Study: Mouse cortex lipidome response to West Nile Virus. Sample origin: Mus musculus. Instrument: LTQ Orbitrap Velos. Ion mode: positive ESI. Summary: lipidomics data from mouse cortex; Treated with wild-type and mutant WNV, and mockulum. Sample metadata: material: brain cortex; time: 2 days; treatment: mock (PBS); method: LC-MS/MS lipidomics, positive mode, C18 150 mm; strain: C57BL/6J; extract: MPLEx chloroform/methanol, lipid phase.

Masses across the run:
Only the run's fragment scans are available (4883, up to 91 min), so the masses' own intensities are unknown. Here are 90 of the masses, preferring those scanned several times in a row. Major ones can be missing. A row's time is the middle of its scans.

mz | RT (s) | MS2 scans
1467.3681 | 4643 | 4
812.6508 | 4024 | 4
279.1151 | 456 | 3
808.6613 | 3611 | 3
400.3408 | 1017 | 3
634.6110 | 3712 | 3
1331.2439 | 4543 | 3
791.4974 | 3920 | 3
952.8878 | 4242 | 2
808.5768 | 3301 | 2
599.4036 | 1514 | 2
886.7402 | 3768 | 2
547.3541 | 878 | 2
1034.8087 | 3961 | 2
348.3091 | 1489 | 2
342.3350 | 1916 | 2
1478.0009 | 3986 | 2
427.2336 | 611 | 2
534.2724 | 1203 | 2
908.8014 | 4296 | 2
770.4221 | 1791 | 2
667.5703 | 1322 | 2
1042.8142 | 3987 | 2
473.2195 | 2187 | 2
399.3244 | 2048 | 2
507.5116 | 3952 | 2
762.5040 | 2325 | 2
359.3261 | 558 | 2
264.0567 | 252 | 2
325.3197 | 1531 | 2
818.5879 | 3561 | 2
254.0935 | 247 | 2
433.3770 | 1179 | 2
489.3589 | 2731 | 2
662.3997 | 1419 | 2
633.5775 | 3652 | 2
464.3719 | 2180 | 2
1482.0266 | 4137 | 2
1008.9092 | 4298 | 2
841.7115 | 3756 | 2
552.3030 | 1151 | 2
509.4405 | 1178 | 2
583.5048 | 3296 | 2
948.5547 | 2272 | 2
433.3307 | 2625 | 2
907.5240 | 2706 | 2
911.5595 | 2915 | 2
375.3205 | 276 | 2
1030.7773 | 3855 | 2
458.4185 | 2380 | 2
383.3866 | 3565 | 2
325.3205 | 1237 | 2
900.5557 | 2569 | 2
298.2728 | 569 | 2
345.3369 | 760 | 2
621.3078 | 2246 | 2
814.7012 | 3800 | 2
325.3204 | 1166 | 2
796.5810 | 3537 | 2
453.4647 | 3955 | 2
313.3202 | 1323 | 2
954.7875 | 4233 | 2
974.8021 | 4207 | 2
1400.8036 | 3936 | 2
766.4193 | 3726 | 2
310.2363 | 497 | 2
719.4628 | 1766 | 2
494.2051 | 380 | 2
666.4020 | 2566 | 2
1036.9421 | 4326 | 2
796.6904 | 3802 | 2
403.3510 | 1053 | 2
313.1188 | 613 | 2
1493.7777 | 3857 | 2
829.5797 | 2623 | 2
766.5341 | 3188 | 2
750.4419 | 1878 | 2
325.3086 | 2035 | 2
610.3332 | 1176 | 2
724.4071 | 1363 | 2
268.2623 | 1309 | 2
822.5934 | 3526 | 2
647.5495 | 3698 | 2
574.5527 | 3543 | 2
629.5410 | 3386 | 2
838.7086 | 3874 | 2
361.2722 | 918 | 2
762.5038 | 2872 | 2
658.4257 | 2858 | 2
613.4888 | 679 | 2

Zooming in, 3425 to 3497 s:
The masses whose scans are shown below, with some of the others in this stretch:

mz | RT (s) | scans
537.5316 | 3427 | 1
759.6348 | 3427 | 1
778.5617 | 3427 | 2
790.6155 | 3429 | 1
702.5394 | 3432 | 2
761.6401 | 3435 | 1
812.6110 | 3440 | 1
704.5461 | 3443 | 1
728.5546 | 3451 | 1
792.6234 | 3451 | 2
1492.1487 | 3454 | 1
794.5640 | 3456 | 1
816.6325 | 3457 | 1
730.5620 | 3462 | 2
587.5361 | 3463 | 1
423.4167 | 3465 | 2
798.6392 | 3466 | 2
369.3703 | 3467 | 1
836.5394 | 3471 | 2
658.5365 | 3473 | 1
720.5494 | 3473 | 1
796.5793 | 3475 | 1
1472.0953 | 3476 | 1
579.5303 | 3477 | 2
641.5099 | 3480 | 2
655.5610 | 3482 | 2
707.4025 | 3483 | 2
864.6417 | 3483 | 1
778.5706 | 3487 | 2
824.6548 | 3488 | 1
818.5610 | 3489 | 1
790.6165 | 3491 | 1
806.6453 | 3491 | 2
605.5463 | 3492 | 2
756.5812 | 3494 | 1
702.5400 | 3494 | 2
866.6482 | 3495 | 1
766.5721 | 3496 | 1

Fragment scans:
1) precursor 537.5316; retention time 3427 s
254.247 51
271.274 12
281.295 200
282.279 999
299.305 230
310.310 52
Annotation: [M+H]+ of C34H68N2O2; a weak lead is N-[2-(hexadecanoylamino)ethyl]hexadecanamide, CCCCCCCCCCCCCCCC(=O)NCCNC(=O)CCCCCCCCCCCCCCC or something close to it. (p = 0.57). Class: Fatty Acyls.
Annotated peaks:
310.310 C20H40NO+
299.305 C18H39N2O+
282.279 C18H36NO+
281.295 C18H37N2+
254.247 C16H32NO+

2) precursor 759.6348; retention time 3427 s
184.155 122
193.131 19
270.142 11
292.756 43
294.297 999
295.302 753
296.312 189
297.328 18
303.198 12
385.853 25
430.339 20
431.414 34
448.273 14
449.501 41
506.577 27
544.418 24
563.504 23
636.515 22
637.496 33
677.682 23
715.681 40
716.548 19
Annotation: Composition C43H88N2O6P+; not identified further. This scan alone may not settle the call.

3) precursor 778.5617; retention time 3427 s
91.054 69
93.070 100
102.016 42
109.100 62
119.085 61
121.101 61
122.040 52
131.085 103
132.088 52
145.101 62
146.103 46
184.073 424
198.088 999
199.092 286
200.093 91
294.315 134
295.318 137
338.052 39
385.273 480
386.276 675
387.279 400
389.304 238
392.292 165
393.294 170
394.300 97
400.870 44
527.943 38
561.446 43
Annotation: Fragments with one fitting formula: 145.101 C11H13+, 131.085 C10H11+, 121.101 C9H13+, 119.085 C9H11+, 109.100 C8H13+, 93.070 C7H9+, 91.054 C7H7+.

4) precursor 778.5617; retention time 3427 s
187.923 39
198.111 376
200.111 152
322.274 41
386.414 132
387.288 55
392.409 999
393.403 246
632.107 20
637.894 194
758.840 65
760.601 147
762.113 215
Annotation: Best ion formula, uncertain: C45H79NO7P+. What was isolated is the M+2 isotope of that ion.

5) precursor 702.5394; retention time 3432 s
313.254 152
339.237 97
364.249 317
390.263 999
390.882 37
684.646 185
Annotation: Best ion formula, uncertain: C39H77NO7P+. This scan alone may not settle the call.

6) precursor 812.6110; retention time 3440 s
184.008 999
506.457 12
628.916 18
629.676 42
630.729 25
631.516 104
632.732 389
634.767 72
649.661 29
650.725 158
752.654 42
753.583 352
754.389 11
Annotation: Best ion formula, uncertain: C46H87NO8P+. This scan alone may not settle the call.

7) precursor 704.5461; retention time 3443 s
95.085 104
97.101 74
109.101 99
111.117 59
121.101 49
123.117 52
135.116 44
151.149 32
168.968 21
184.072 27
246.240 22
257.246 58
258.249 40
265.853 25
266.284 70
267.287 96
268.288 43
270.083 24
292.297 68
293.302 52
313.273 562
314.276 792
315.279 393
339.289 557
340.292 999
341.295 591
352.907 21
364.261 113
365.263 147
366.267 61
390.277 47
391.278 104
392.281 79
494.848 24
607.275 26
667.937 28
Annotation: Fragments with one fitting formula: 123.117 C9H15+, 111.117 C8H15+, 109.101 C8H13+, 97.101 C7H13+, 95.085 C7H11+.

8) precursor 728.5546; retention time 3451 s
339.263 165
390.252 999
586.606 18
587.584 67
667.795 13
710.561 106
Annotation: Best ion formula, uncertain: C41H79NO7P+. This scan alone may not settle the call. (p = 0.71)

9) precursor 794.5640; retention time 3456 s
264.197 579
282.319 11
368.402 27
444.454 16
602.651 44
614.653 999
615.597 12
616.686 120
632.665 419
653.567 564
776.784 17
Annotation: Best ion formula, uncertain: C45H81NO8P+. This scan alone may not settle the call. Much of the strong signal is not assigned to this ion.

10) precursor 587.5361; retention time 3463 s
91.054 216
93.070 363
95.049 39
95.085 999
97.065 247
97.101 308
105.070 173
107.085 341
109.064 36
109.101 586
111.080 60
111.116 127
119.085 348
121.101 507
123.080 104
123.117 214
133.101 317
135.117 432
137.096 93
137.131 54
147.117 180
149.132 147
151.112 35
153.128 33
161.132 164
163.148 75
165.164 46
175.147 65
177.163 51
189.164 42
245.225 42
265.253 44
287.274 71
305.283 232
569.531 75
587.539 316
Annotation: Best ion formula, uncertain: C39H71O3+. (p = 0.71).
Annotated peaks:
587.539 precursor
569.531 C39H69O2+
305.283 C21H37O+
265.253 C18H33O+
245.225 C18H29+
189.164 C14H21+
177.163 C13H21+
175.147 C13H19+
165.164 C12H21+
163.148 C12H19+
161.132 C12H17+
149.132 C11H17+
147.117 C11H15+
137.096 C9H13O+
135.117 C10H15+
133.101 C10H13+
123.117 C9H15+
123.080 C8H11O+
121.101 C9H13+
119.085 C9H11+
111.116 C8H15+
111.080 C7H11O+
109.101 C8H13+
107.085 C8H11+
105.070 C8H9+
97.101 C7H13+
97.065 C6H9O+
95.085 C7H11+
93.070 C7H9+
91.054 C7H7+

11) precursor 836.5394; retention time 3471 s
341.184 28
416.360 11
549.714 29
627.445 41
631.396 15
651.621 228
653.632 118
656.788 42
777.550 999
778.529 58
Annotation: Best ion formula, uncertain: C46H79NO10P+. This scan alone may not settle the call.

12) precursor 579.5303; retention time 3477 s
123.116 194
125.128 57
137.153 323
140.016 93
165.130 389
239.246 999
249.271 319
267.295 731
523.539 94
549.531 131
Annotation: Composition C37H71O4+; not identified further. This scan alone may not settle the call.

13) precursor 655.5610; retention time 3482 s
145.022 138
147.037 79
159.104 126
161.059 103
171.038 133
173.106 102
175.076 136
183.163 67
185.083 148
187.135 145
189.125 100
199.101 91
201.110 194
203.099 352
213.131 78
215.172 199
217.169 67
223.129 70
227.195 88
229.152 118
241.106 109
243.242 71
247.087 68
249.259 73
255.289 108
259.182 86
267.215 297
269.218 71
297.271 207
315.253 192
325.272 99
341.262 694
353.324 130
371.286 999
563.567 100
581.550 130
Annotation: Composition C43H75O4+; not identified further. This scan alone may not settle the call. Much of the strong signal is not assigned to this ion.

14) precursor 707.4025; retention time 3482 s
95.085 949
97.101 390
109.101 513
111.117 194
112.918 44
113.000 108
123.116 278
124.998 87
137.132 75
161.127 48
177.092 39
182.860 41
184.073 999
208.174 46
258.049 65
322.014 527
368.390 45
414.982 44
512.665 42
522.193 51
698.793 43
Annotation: Fragments with one fitting formula: 137.132 C10H17+, 123.116 C9H15+, 111.117 C8H15+, 109.101 C8H13+, 97.101 C7H13+, 95.085 C7H11+.

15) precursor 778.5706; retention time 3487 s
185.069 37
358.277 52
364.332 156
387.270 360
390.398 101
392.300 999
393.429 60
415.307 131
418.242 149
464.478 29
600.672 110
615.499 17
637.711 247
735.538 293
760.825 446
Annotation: Composition C45H81NO7P+; not identified further. This scan alone may not settle the call.

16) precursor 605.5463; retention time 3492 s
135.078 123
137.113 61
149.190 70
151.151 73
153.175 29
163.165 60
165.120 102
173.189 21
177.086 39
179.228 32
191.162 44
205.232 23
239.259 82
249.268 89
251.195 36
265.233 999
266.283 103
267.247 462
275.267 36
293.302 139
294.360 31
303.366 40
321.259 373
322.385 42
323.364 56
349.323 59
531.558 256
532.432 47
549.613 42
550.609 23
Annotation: Composition C39H73O4+; not identified further. This scan alone may not settle the call.

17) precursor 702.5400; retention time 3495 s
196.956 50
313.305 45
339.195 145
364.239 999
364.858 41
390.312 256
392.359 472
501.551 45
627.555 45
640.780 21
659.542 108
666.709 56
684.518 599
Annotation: Ion C39H77NO7P+, likely [M+H]+ of C39H76NO7P; structure open. (p = 0.92). Class: Glycerophospholipids. This scan alone may not settle the call.
Annotated peaks:
390.312 C21H45NO3P+
339.195 C22H27O3+

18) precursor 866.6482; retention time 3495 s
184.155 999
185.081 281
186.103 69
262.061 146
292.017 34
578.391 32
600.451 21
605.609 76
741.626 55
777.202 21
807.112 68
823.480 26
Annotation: Best ion formula, uncertain: C50H91NO8P+. What was isolated is the M+2 isotope of that ion.

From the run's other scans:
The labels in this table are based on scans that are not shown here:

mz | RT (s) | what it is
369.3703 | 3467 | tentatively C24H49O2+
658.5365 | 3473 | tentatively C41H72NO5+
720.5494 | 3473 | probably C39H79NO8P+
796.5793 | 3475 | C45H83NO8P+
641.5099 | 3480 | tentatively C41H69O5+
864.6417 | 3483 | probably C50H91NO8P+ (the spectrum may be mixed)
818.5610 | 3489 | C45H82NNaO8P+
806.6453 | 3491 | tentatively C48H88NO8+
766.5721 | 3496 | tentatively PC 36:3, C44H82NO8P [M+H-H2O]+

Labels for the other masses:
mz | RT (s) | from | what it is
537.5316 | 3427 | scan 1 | tentatively N-[2-(hexadecanoylamino)ethyl]hexadecanamide or an isomer, C34H68N2O2 [M+H]+, usually a lab contaminant
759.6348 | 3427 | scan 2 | probably C43H88N2O6P+
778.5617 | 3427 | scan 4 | perhaps an isotope peak of C45H79NO7P+
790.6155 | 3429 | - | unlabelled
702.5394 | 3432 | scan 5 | tentatively C39H77NO7P+
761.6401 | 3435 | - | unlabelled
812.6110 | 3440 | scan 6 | tentatively C46H87NO8P+
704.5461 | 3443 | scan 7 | unlabelled
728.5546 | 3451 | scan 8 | tentatively C41H79NO7P+
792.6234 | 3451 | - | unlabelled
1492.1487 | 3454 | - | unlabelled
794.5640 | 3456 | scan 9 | tentatively C45H81NO8P+ (the spectrum may be mixed)
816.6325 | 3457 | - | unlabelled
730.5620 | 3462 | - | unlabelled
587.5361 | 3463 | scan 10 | tentatively C39H71O3+
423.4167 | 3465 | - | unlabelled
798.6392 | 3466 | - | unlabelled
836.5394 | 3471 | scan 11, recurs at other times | tentatively C46H79NO10P+ (perhaps background, or a peak's tail)
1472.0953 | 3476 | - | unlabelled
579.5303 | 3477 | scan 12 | probably C37H71O4+
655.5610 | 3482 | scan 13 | probably C43H75O4+ (the spectrum may be mixed)
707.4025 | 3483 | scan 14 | unlabelled
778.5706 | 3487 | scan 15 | probably C45H81NO7P+
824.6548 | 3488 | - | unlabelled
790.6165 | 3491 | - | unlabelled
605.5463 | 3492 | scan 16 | probably C39H73O4+
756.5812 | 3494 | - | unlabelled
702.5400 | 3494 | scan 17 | probably C39H76NO7P [M+H]+
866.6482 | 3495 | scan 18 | perhaps an isotope peak of C50H91NO8P+